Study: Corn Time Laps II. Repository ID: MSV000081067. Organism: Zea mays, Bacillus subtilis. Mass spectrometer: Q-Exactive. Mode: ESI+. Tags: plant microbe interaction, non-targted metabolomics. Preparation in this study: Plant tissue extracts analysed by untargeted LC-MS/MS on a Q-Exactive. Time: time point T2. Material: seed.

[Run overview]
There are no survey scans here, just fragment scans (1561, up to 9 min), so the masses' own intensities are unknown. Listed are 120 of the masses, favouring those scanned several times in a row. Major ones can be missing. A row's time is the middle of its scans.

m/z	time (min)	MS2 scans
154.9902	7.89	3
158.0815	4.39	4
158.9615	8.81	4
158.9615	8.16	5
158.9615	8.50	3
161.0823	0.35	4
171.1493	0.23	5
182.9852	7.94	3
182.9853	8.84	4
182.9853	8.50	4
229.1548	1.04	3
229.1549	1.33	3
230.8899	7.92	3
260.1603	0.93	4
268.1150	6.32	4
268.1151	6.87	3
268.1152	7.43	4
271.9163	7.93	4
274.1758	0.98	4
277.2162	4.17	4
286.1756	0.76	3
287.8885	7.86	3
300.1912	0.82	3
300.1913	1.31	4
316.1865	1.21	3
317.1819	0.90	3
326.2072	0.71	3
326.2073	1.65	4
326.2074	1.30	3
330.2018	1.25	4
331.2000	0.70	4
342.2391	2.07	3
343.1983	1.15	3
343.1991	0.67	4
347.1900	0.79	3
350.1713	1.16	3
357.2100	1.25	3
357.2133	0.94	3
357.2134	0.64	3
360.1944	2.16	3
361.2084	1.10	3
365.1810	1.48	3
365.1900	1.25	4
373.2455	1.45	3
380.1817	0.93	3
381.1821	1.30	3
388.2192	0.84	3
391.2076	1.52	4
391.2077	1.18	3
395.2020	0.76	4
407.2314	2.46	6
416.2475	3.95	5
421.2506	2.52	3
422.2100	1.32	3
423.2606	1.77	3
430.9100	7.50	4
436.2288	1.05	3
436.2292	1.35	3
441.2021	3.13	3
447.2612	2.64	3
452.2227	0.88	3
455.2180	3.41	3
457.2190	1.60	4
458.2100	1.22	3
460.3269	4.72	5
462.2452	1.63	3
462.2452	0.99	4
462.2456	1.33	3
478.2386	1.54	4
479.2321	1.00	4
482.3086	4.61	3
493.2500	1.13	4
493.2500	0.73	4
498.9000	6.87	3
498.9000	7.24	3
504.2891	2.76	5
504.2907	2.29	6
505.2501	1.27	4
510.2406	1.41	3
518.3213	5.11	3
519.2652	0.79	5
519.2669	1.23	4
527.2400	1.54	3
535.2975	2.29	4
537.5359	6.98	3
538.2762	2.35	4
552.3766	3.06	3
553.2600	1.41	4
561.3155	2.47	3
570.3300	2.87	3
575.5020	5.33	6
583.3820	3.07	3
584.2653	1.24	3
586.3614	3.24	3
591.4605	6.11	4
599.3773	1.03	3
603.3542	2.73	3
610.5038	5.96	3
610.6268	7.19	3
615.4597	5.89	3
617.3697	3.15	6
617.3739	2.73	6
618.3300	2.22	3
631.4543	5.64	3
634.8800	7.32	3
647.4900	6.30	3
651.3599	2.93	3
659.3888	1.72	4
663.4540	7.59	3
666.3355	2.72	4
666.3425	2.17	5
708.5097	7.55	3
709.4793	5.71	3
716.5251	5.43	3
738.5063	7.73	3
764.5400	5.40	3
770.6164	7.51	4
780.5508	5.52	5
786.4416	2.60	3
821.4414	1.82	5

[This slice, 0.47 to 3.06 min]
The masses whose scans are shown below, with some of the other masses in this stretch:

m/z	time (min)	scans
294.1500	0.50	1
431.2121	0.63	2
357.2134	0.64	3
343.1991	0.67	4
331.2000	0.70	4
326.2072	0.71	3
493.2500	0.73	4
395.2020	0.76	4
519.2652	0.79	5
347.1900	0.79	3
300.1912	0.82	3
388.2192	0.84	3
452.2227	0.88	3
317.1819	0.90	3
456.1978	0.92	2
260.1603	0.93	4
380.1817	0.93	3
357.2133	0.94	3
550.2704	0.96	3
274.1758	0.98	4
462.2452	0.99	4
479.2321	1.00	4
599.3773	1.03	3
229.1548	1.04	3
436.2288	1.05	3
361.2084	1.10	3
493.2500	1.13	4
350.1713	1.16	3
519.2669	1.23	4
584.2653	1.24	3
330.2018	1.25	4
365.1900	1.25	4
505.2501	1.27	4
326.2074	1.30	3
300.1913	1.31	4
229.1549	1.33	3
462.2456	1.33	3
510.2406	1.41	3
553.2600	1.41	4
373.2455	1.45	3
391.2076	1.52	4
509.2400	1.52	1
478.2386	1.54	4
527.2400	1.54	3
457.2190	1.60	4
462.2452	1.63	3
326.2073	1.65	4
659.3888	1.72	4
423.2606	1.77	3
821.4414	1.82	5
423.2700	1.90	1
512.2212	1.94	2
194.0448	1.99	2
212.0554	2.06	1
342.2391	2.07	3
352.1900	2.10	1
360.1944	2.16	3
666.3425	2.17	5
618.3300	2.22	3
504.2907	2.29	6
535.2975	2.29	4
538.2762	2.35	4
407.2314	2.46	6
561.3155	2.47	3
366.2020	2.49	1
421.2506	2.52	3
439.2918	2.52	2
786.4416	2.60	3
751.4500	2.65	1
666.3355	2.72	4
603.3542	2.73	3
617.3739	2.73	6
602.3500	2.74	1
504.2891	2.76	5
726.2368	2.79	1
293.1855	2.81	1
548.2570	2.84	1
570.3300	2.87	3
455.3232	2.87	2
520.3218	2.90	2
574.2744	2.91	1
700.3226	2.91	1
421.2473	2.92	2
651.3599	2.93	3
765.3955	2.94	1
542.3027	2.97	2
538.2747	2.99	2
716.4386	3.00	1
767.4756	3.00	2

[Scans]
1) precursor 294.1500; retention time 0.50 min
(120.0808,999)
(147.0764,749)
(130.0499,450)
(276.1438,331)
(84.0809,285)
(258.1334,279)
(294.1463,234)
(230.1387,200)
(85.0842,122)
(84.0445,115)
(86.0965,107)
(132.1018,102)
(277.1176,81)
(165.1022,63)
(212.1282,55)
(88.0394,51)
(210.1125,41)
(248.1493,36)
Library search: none. No formula scored well. Fragments with one fitting formula: 130.0499 C5H8NO3+, 120.0808 C8H10N+, 88.0394 C3H6NO2+, 86.0965 C5H12N+, 84.0809 C5H10N+, 84.0445 C4H6NO+. Possible markers: 120.0808 (phenylalanine immonium), 84.0809 (lysine or pipecolate immonium).

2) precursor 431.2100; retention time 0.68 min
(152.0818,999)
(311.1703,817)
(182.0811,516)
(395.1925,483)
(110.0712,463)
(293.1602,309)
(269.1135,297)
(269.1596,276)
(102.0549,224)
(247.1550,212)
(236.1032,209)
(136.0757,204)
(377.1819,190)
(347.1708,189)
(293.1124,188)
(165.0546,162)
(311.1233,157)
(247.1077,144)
Ion formula probably C18H31N4O8+. Estimated probability 0.56.
Peaks: m/z 102.0549 C4H8NO2+ | m/z 110.0712 C5H8N3+ | m/z 136.0757 C8H10NO+ | m/z 152.0818 C7H10N3O+ | m/z 165.0546 C9H9O3+ | m/z 182.0811 C9H12NO3+ | m/z 236.1032 C11H14N3O3+ | m/z 269.1135 C12H17N2O5+ | m/z 311.1233 C14H19N2O6+ | m/z 377.1819 C18H25N4O5+ (loss of 3 H2O) | m/z 395.1925 C18H27N4O6+ (loss of 2 H2O)

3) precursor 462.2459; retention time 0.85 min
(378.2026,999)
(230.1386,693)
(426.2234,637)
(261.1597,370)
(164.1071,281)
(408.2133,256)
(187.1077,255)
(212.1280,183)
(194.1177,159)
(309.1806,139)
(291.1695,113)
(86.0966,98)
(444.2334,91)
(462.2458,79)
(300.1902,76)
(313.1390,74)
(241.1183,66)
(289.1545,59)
Ion formula probably C20H36N3O9+. Estimated probability 0.67.
Peaks: m/z 86.0966 C5H12N+ | m/z 164.1071 C10H14NO+ | m/z 187.1077 C8H15N2O3+ | m/z 194.1177 C11H16NO2+ | m/z 212.1280 C11H18NO3+ | m/z 230.1386 C11H20NO4+ | m/z 241.1183 C11H17N2O4+ | m/z 300.1902 C14H26N3O4+ | m/z 309.1806 C16H25N2O4+ | m/z 313.1390 C14H21N2O6+ | m/z 378.2026 C19H28N3O5+ | m/z 408.2133 C20H30N3O6+ (loss of 3 H2O) | m/z 426.2234 C20H32N3O7+ (loss of 2 H2O) | m/z 444.2334 C20H34N3O8+ (loss of H2O) | m/z 462.2458 precursor
Chance of each structure for C20H35N3O9 [M+H]+: CC(C)CC(NCC(=O)C(O)C(O)C(O)CO)C(=O)N1CCCC1C(=O)NC(C)C(=O)O (in silico): 0.06 | CCC(C)C(NCC(=O)C(O)C(O)C(O)CO)C(=O)N1CCCC1C(=O)NC(C)C(=O)O (in silico): 0.05 | not listed: 0.89

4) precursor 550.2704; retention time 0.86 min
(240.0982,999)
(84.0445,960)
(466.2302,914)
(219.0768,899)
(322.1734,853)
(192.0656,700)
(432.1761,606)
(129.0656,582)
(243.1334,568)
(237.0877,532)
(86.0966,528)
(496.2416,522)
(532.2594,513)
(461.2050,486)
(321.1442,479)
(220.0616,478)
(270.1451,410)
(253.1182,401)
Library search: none. No formula scored well. Losses from the precursor: H2O to 532.2594, 3 H2O to 496.2416. Fragments with one fitting formula: 129.0656 C5H9N2O2+, 86.0966 C5H12N+, 84.0445 C4H6NO+. Possible markers: 86.0966 (leucine or isoleucine immonium), 84.0445 (glutamate or glutamine fragment).

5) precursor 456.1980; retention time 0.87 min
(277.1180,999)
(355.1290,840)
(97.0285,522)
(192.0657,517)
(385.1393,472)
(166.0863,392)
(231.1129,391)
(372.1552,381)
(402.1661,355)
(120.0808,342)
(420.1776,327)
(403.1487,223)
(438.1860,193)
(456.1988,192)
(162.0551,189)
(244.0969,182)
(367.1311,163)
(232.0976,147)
Reads as metal adduct ion. Estimated probability 0.50.

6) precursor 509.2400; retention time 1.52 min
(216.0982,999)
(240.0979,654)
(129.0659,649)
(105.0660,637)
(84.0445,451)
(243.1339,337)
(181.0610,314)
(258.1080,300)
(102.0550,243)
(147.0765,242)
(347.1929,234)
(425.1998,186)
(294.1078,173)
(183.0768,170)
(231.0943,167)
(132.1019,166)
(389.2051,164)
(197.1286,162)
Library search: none. No formula scored well. Fragments with one fitting formula: 102.0550 C4H8NO2+, 84.0445 C4H6NO+. Possible markers: 84.0445 (glutamate or glutamine fragment).

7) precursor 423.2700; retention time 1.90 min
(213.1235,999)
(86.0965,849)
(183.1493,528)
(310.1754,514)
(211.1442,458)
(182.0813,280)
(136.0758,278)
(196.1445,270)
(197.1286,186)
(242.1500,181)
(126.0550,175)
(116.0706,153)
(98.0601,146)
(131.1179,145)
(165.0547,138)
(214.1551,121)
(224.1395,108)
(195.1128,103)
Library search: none. Ranked ion formulas (unconfirmed): C19H39N2O8+, score 0.10. Fragments with one fitting formula: 116.0706 C5H10NO2+, 86.0965 C5H12N+. Possible markers: 86.0965 (leucine or isoleucine immonium).

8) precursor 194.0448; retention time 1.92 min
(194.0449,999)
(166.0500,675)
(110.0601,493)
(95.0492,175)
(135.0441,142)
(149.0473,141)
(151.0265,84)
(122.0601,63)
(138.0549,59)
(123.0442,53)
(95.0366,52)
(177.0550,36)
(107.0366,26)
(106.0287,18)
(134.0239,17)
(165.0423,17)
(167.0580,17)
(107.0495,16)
Ion formula C9H8NO4+; adduct and structure open. May be an in-source fragment. Estimated probability 1.00.
Peaks: m/z 95.0492 C6H7O+ (loss of C3HNO3) | m/z 110.0601 C6H8NO+ (loss of C3O3) | m/z 122.0601 C7H8NO+ (loss of C2O3) | m/z 123.0442 C7H7O2+ (loss of C2HNO2) | m/z 135.0441 C8H7O2+ (loss of CHNO2) | m/z 138.0549 C7H8NO2+ (loss of C2O2) | m/z 149.0473 C8H7NO2+• | m/z 151.0265 C7H5NO3+• | m/z 166.0500 C8H8NO3+ (loss of CO) | m/z 194.0449 precursor

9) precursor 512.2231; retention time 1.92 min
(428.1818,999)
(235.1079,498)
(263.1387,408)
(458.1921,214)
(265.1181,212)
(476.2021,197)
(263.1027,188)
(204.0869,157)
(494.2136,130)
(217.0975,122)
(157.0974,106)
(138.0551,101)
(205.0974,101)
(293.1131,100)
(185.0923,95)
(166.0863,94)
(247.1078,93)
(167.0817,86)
Likely formula C23H33N3O10 ([M+H]+, ion C23H34N3O10+). Estimated probability 0.91. Class: Carboxylic acids and derivatives.
Peaks: m/z 138.0551 C7H8NO2+ | m/z 157.0974 C7H13N2O2+ | m/z 166.0863 C9H12NO2+ | m/z 167.0817 C8H11N2O2+ | m/z 185.0923 C8H13N2O3+ | m/z 204.0869 C8H14NO5+ | m/z 205.0974 C11H13N2O2+ | m/z 217.0975 C12H13N2O2+ | m/z 235.1079 C12H15N2O3+ | m/z 247.1078 C13H15N2O3+ | m/z 263.1027 C13H15N2O4+ | m/z 263.1387 C14H19N2O3+ | m/z 265.1181 C13H17N2O4+ | m/z 293.1131 C14H17N2O5+ | m/z 428.1818 C22H26N3O6+ | m/z 458.1921 C23H28N3O7+ (loss of 3 H2O) | m/z 476.2021 C23H30N3O8+ (loss of 2 H2O) | m/z 494.2136 C23H32N3O9+ (loss of H2O)
Chance of each structure for C23H33N3O10 [M+H]+: O=C(O)C(Cc1ccccc1)NC(=O)C1CCCN1C(=O)C(CO)NCC(=O)C(O)C(O)C(O)CO (in silico): 0.21 | not listed: 0.79

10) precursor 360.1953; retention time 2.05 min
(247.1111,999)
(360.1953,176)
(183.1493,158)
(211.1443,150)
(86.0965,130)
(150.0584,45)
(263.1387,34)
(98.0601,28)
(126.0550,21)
Ion formula C16H30N3O4S+; adduct and structure open. May be an in-source fragment. Estimated probability 1.00.
Peaks: m/z 86.0965 C5H12N+ | m/z 150.0584 C5H12NO2S+ | m/z 183.1493 C10H19N2O+ | m/z 211.1443 C11H19N2O2+ | m/z 247.1111 C10H19N2O3S+ | m/z 360.1953 precursor

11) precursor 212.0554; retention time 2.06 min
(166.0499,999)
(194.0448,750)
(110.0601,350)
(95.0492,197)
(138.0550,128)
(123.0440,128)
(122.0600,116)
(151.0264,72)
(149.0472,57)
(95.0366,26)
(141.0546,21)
Likely DIMBOA, COc1ccc2c(c1)OC(O)C(=O)N2O (C9H9NO5, [M+H]+). Estimated probability 0.80. Class: Benzoxazines.
Peaks: m/z 95.0492 C6H7O+ | m/z 110.0601 C6H8NO+ | m/z 122.0600 C7H8NO+ (loss of C2H2O4) | m/z 123.0440 C7H7O2+ (loss of C2H3NO3) | m/z 138.0550 C7H8NO2+ (loss of C2H2O3) | m/z 166.0499 C8H8NO3+ (loss of CH2O2) | m/z 194.0448 C9H8NO4+ (loss of H2O)
Chance of each structure for C9H9NO5 [M+H]+: DIMBOA, COc1ccc2c(c1)OC(O)C(=O)N2O: 0.80 | not listed: 0.20

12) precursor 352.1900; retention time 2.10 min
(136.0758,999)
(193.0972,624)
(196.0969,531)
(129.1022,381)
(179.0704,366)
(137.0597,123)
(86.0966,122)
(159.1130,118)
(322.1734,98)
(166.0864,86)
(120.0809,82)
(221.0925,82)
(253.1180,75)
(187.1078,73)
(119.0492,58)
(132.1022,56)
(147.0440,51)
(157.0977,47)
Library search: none. No formula scored well. Fragments with one fitting formula: 120.0809 C8H10N+, 86.0966 C5H12N+.

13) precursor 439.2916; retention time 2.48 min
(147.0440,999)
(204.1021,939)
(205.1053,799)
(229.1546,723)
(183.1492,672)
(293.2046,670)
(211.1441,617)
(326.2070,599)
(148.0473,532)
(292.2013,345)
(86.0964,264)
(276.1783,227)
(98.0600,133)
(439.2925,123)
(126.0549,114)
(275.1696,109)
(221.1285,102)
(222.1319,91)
Likely formula C22H38N4O5 ([M+H]+, ion C22H39N4O5+). This scan alone may not settle the call. Estimated probability 0.81.
Peaks: m/z 86.0964 C5H12N+ | m/z 98.0600 C5H8NO+ | m/z 126.0549 C6H8NO2+ | m/z 147.0440 C9H7O2+ | m/z 183.1492 C10H19N2O+ | m/z 204.1021 C12H14NO2+ | m/z 211.1441 C11H19N2O2+ | m/z 221.1285 C12H17N2O2+ | m/z 229.1546 C11H21N2O3+ | m/z 275.1696 C11H23N4O4+ | m/z 292.2013 C16H26N3O2+ | m/z 326.2070 C16H28N3O4+ | m/z 439.2925 precursor

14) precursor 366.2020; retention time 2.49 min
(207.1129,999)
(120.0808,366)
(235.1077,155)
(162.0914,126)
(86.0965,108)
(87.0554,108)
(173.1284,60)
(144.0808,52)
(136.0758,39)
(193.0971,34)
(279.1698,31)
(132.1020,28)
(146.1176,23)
Likely formula C18H27N3O5 ([M+H]+, ion C18H28N3O5+). Estimated probability 0.99. Class: Polypeptides.
Peaks: m/z 86.0965 C5H12N+ | m/z 87.0554 C3H7N2O+ | m/z 120.0808 C8H10N+ | m/z 144.0808 C10H10N+ | m/z 162.0914 C10H12NO+ | m/z 173.1284 C8H17N2O2+ | m/z 207.1129 C11H15N2O2+ | m/z 235.1077 C12H15N2O3+
Chance of each structure for C18H27N3O5 [M+H]+: Ser-Phe-Leu, CC(C)CC(NC(=O)C(Cc1ccccc1)NC(=O)C(N)CO)C(=O)O: 0.20 | Ser-Phe-Ile, CCC(C)C(NC(=O)C(Cc1ccccc1)NC(=O)C(N)CO)C(=O)O: 0.14 | not listed: 0.66

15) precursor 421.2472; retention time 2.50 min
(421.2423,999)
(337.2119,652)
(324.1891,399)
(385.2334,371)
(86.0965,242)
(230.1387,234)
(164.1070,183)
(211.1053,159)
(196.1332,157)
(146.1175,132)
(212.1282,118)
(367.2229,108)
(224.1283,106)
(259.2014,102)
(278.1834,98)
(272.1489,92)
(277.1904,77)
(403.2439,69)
Ion formula probably C21H33N4O5+. Another ion of the same compound would help confirm this. Estimated probability 0.55.
Peaks: m/z 86.0965 C5H12N+ | m/z 146.1175 C7H16NO2+ | m/z 164.1070 C10H14NO+ | m/z 196.1332 C11H18NO2+ | m/z 212.1282 C11H18NO3+ | m/z 224.1283 C12H18NO3+ | m/z 230.1387 C11H20NO4+ | m/z 259.2014 C13H27N2O3+ | m/z 272.1489 C13H22NO5+ | m/z 277.1904 C16H25N2O2+ | m/z 337.2119 C18H29N2O4+ (loss of C3H4N2O) | m/z 367.2229 C19H31N2O5+ (loss of C2H2N2) | m/z 421.2423 precursor

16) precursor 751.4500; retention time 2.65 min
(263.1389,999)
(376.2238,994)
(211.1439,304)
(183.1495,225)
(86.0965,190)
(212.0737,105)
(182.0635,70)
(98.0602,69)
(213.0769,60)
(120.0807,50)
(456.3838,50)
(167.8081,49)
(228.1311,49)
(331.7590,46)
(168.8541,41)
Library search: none. No formula scored well. Fragments with one fitting formula: 120.0807 C8H10N+, 86.0965 C5H12N+. Possible markers: 86.0965 (leucine or isoleucine immonium).

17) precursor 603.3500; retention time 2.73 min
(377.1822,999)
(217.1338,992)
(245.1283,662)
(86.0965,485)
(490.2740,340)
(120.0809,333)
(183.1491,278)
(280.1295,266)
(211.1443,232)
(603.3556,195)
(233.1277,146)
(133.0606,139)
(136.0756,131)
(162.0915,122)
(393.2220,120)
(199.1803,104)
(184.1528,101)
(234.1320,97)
Likely formula C30H46N6O7 ([M+H]+, ion C30H47N6O7+). Estimated probability 0.99.
Peaks: m/z 86.0965 C5H12N+ | m/z 120.0809 C8H10N+ | m/z 133.0606 C4H9N2O3+ | m/z 136.0756 C8H10NO+ | m/z 162.0915 C10H12NO+ | m/z 183.1491 C10H19N2O+ | m/z 199.1803 C11H23N2O+ | m/z 211.1443 C11H19N2O2+ | m/z 217.1338 C13H17N2O+ | m/z 233.1277 C13H17N2O2+ | m/z 245.1283 C14H17N2O2+ | m/z 280.1295 C13H18N3O4+ | m/z 377.1822 C18H25N4O5+ | m/z 603.3556 precursor

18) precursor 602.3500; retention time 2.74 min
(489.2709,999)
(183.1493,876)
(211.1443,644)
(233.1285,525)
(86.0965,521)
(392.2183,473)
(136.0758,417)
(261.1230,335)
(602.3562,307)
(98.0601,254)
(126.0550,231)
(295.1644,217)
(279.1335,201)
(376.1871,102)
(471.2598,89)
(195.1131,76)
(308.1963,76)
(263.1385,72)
Likely formula C31H47N5O7 ([M+H]+, ion C31H48N5O7+). Estimated probability 1.00. Class: Polypeptides.
Peaks: m/z 86.0965 C5H12N+ | m/z 98.0601 C5H8NO+ | m/z 126.0550 C6H8NO2+ | m/z 136.0758 C8H10NO+ | m/z 183.1493 C10H19N2O+ | m/z 195.1131 C10H15N2O2+ | m/z 211.1443 C11H19N2O2+ | m/z 233.1285 C13H17N2O2+ | m/z 261.1230 C14H17N2O3+ | m/z 263.1385 C14H19N2O3+ | m/z 279.1335 C14H19N2O4+ | m/z 295.1644 C15H23N2O4+ | m/z 308.1963 C16H26N3O3+ | m/z 376.1871 C19H26N3O5+ | m/z 392.2183 C20H30N3O5+ | m/z 471.2598 C25H35N4O5+ | m/z 489.2709 C25H37N4O6+ | m/z 602.3562 precursor

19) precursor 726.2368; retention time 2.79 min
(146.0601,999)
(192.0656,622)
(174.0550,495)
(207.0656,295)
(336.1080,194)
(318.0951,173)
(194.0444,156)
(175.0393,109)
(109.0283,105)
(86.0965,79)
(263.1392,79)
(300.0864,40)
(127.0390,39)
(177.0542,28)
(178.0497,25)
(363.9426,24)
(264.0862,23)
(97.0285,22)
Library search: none. Ranked ion formulas (unconfirmed): C29H45NO18P+, score 0.18. Fragments with one fitting formula: 86.0965 C5H12N+.

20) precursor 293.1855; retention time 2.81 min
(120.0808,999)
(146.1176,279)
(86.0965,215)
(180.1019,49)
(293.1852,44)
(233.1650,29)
Likely formula C16H24N2O3 ([M+H]+, ion C16H25N2O3+). Estimated probability 1.00. Class: Carboxylic acids and derivatives.
Peaks: m/z 86.0965 C5H12N+ | m/z 120.0808 C8H10N+ | m/z 146.1176 C7H16NO2+ | m/z 180.1019 C10H14NO2+ | m/z 293.1852 precursor
Chance of each structure for C16H24N2O3 [M+H]+: COC(=O)C(CC(C)C)NC(=O)C(N)Cc1ccccc1: 0.46 | COC(=O)C(Cc1ccccc1)NC(=O)C(N)CC(C)C: 0.07 | CCC(C)C(NC(=O)C(N)Cc1ccccc1)C(=O)OC (in silico): 0.03 | not listed: 0.44

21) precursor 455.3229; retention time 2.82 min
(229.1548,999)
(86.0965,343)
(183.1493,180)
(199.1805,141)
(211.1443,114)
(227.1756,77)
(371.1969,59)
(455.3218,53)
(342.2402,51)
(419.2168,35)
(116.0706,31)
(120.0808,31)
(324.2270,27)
Likely formula C23H42N4O5 ([M+H]+, ion C23H43N4O5+). Estimated probability 0.99. Class: Polypeptides.
Peaks: m/z 86.0965 C5H12N+ | m/z 183.1493 C10H19N2O+ | m/z 199.1805 C11H23N2O+ | m/z 211.1443 C11H19N2O2+ | m/z 227.1756 C12H23N2O2+ | m/z 229.1548 C11H21N2O3+ | m/z 455.3218 precursor

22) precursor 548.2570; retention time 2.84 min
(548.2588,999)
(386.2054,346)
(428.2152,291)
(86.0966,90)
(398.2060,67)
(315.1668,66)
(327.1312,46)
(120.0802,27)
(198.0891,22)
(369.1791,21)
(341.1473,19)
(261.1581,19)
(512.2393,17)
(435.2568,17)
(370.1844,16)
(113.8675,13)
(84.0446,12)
Likely formula C25H39N3O9 ([M+Na]+, ion C25H39N3NaO9+). Estimated probability 0.85.
Peaks: m/z 86.0966 C5H12N+ | m/z 120.0802 C8H10N+ | m/z 198.0891 C11H13NNaO+ | m/z 327.1312 C16H20N2NaO4+ | m/z 341.1473 C17H22N2NaO4+ | m/z 369.1791 C19H26N2NaO4+ | m/z 386.2054 C19H29N3NaO4+ | m/z 548.2588 precursor

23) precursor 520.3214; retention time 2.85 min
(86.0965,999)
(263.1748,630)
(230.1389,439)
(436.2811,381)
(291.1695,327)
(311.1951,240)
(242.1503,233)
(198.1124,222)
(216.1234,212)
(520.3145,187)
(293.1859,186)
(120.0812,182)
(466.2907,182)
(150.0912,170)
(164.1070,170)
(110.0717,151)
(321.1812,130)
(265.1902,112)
Ion formula C24H46N3O9+; adduct and structure open. Another ion of the same compound would help confirm this. Estimated probability 0.92.
Peaks: m/z 86.0965 C5H12N+ | m/z 110.0717 C5H8N3+ | m/z 120.0812 C8H10N+ | m/z 150.0912 C9H12NO+ | m/z 164.1070 C10H14NO+ | m/z 198.1124 C10H16NO3+ | m/z 216.1234 C10H18NO4+ | m/z 230.1389 C11H20NO4+ | m/z 242.1503 C11H20N3O3+ | m/z 263.1748 C15H23N2O2+ | m/z 265.1902 C15H25N2O2+ | m/z 311.1951 C16H27N2O4+ | m/z 436.2811 C23H38N3O5+ | m/z 466.2907 C24H40N3O6+ (loss of 3 H2O)

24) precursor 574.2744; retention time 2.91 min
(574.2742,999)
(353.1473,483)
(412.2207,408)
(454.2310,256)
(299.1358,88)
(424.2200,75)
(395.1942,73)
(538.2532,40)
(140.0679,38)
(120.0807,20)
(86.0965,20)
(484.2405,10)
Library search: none. Ranked ion formulas (unconfirmed): C27H41N3NaO9+, score 0.16; C32H41NNaO7+, score 0.11. Losses from the precursor: C6H10O5 to 412.2207.

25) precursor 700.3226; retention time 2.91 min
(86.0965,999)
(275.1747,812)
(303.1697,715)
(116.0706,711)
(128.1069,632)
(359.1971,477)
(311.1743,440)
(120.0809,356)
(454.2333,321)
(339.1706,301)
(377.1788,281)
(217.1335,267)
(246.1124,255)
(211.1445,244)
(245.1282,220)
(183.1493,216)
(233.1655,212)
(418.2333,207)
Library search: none. No formula scored well. Fragments with one fitting formula: 120.0809 C8H10N+, 116.0706 C5H10NO2+, 86.0965 C5H12N+. Possible markers: 120.0809 (phenylalanine immonium), 86.0965 (leucine or isoleucine immonium).

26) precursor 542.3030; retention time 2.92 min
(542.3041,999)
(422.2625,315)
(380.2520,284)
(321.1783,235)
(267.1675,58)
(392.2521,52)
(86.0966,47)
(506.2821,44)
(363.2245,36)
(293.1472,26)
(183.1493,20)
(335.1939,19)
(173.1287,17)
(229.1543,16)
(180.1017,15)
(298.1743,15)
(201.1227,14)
Likely formula C24H45N3O9 ([M+Na]+, ion C24H45N3NaO9+). Estimated probability 0.71.
Peaks: m/z 86.0966 C5H12N+ | m/z 173.1287 C8H17N2O2+ | m/z 180.1017 C10H14NO2+ | m/z 183.1493 C10H19N2O+ | m/z 201.1227 C9H17N2O3+ | m/z 229.1543 C11H21N2O3+ | m/z 267.1675 C12H24N2NaO3+ | m/z 293.1472 C13H22N2NaO4+ | m/z 321.1783 C15H26N2NaO4+ | m/z 335.1939 C16H28N2NaO4+ | m/z 363.2245 C18H32N2NaO4+ | m/z 380.2520 C18H35N3NaO4+ | m/z 542.3041 precursor

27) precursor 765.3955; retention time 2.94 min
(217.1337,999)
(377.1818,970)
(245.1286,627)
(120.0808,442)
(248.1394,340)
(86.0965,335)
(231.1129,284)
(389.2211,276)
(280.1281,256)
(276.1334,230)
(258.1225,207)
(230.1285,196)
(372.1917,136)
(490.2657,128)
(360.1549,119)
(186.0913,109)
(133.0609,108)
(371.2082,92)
Likely formula C38H52N8O9 ([M+H]+, ion C38H53N8O9+). Estimated probability 0.86. Class: Polypeptides.
Peaks: m/z 86.0965 C5H12N+ | m/z 120.0808 C8H10N+ | m/z 133.0609 C4H9N2O3+ | m/z 186.0913 C12H12NO+ | m/z 217.1337 C13H17N2O+ | m/z 230.1285 C13H16N3O+ | m/z 231.1129 C13H15N2O2+ | m/z 245.1286 C14H17N2O2+ | m/z 248.1394 C13H18N3O2+ | m/z 276.1334 C14H18N3O3+ | m/z 280.1281 C13H18N3O4+ | m/z 490.2657 C24H36N5O6+

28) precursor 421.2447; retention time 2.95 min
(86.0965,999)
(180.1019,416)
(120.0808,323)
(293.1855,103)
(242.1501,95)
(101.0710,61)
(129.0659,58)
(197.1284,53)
Likely formula C21H32N4O5 ([M+H]+, ion C21H33N4O5+). Estimated probability 1.00. Class: Polypeptides.
Peaks: m/z 86.0965 C5H12N+ | m/z 101.0710 C4H9N2O+ | m/z 120.0808 C8H10N+ | m/z 129.0659 C5H9N2O2+ | m/z 180.1019 C10H14NO2+ | m/z 197.1284 C10H17N2O2+ | m/z 242.1501 C11H20N3O3+ | m/z 293.1855 C16H25N2O3+

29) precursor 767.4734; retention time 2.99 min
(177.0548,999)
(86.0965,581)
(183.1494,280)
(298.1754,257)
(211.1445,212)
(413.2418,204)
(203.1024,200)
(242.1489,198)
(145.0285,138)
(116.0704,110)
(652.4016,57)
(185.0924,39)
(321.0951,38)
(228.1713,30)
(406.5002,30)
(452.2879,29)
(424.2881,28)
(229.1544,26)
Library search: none. No formula scored well. Fragments with one fitting formula: 116.0704 C5H10NO2+, 86.0965 C5H12N+. Possible markers: 86.0965 (leucine or isoleucine immonium).

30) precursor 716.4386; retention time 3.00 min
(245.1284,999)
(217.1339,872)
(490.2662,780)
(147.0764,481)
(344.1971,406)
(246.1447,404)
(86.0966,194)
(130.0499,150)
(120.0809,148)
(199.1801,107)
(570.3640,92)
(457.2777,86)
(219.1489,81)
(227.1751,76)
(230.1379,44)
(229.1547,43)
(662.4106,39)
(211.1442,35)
Likely formula C36H57N7O8 ([M+H]+, ion C36H58N7O8+). Estimated probability 0.88. Class: Polypeptides.
Peaks: m/z 86.0966 C5H12N+ | m/z 120.0809 C8H10N+ | m/z 130.0499 C5H8NO3+ | m/z 147.0764 C5H11N2O3+ | m/z 199.1801 C11H23N2O+ | m/z 217.1339 C13H17N2O+ | m/z 219.1489 C13H19N2O+ | m/z 227.1751 C12H23N2O2+ | m/z 229.1547 C11H21N2O3+ | m/z 230.1379 C11H20NO4+ | m/z 245.1284 C14H17N2O2+ | m/z 344.1971 C19H26N3O3+ | m/z 490.2662 C24H36N5O6+

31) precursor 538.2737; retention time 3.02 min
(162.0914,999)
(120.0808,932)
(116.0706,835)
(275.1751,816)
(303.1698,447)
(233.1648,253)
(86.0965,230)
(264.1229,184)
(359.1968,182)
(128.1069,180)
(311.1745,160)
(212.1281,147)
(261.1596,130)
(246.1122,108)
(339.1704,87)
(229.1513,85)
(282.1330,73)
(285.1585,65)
Likely formula C26H39N3O9 ([M+H]+, ion C26H40N3O9+). Estimated probability 0.87. Class: Carboxylic acids and derivatives.
Peaks: m/z 86.0965 C5H12N+ | m/z 116.0706 C5H10NO2+ | m/z 120.0808 C8H10N+ | m/z 128.1069 C7H14NO+ | m/z 162.0914 C10H12NO+ | m/z 212.1281 C11H18NO3+ | m/z 233.1648 C14H21N2O+ | m/z 246.1122 C14H16NO3+ | m/z 261.1596 C15H21N2O2+ | m/z 264.1229 C14H18NO4+ | m/z 275.1751 C16H23N2O2+ | m/z 282.1330 C14H20NO5+ | m/z 285.1585 C17H21N2O2+ | m/z 303.1698 C17H23N2O3+ | m/z 311.1745 C19H23N2O2+ | m/z 359.1968 C20H27N2O4+
Chance of each structure for C26H39N3O9 [M+H]+: CC(C)CC(NC(=O)C(Cc1ccccc1)NCC(=O)C(O)C(O)C(O)CO)C(=O)N1CCCC1C(=O)O (in silico): 0.12 | CC(C)CC(NC(=O)C(Cc1ccccc1)NC1OC(CO)C(O)C(O)C1O)C(=O)N1CCCC1C(=O)O (in silico): 0.03 | not listed: 0.85

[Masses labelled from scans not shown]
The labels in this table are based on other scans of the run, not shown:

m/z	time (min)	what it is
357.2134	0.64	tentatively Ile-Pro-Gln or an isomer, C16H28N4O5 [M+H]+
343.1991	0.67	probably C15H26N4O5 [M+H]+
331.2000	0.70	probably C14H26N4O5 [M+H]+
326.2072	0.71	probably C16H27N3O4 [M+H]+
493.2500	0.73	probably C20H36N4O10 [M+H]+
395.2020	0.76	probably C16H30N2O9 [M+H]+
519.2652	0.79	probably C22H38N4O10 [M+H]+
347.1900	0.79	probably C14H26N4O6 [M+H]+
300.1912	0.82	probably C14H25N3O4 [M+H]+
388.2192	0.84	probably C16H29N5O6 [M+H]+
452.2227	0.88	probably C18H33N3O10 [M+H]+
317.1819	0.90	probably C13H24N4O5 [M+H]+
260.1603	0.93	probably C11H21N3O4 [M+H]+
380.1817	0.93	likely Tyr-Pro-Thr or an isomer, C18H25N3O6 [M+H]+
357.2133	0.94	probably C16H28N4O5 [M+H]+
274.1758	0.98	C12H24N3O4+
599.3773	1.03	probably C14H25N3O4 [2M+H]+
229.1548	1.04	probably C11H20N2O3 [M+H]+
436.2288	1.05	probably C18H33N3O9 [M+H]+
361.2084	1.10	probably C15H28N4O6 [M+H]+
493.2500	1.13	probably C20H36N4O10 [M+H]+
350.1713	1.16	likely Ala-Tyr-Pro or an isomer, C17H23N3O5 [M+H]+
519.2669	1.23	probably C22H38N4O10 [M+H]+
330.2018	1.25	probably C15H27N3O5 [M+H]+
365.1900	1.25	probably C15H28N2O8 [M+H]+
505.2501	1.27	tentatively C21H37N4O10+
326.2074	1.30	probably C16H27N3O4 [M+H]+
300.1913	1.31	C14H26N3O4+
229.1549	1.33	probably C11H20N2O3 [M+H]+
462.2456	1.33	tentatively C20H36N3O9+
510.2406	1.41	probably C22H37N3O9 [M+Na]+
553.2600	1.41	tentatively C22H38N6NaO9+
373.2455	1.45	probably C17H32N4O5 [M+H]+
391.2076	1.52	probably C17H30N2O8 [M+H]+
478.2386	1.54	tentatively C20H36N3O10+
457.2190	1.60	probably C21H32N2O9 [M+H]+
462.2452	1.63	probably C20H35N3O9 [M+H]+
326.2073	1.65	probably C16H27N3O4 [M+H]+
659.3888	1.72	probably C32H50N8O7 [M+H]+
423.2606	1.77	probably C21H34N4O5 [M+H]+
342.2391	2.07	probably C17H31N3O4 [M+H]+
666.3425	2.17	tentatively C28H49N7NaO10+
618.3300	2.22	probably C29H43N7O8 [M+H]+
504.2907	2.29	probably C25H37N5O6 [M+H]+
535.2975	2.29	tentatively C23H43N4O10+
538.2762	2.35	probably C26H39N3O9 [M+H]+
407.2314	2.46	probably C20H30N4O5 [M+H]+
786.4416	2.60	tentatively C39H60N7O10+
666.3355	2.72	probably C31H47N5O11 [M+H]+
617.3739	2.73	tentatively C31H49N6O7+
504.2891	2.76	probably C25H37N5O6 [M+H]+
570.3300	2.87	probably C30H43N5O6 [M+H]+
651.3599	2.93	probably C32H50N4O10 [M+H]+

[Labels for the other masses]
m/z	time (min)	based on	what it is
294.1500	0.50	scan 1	unlabelled
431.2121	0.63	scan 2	tentatively C18H31N4O8+
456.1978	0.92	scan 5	probably a metal adduct ion
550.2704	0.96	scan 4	unlabelled
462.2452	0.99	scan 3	tentatively C20H36N3O9+
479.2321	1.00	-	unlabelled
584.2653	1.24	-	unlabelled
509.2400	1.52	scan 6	unlabelled
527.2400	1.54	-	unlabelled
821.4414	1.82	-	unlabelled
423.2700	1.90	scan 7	unlabelled
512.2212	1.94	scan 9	probably C23H33N3O10 [M+H]+
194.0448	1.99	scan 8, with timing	probably [M+H-H2O]+ of the molecule that gives 212.0554 (likely DIMBOA)
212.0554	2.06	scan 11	likely DIMBOA, C9H9NO5 [M+H]+
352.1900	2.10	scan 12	unlabelled
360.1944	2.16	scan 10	C16H30N3O4S+
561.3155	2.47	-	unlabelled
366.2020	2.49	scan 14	probably C18H27N3O5 [M+H]+
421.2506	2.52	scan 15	tentatively C21H33N4O5+
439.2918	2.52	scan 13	probably C22H38N4O5 [M+H]+
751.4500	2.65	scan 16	unlabelled
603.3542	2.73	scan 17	probably C30H46N6O7 [M+H]+
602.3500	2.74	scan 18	probably C31H47N5O7 [M+H]+
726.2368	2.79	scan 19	unlabelled
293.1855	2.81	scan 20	probably C16H24N2O3 [M+H]+
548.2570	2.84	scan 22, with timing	probably C25H39N3O9 [M+Na]+, though it may just be [M+2Na-H]+ of the molecule that gives 504.2891 (C25H37N5O6)
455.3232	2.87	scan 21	probably C23H42N4O5 [M+H]+
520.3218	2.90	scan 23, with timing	probably [M+H]+ of the molecule that gives 542.3027 (C24H45N3O9)
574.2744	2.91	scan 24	unlabelled
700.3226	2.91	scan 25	unlabelled
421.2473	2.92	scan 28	probably C21H32N4O5 [M+H]+
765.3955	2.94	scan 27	probably C38H52N8O9 [M+H]+
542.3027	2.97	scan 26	probably C24H45N3O9 [M+Na]+
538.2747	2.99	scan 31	probably C26H39N3O9 [M+H]+
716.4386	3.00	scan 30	probably C36H57N7O8 [M+H]+
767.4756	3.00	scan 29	unlabelled

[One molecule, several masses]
- At 2.06 min, 2 masses probably come from one molecule, likely DIMBOA (C9H9NO5): 212.0554 [M+H]+ and 194.0448 [M+H-H2O]+.
- At 2.97 min, 2 masses probably come from one molecule, C24H45N3O9: 542.3027 [M+Na]+ and 520.3218 [M+H]+.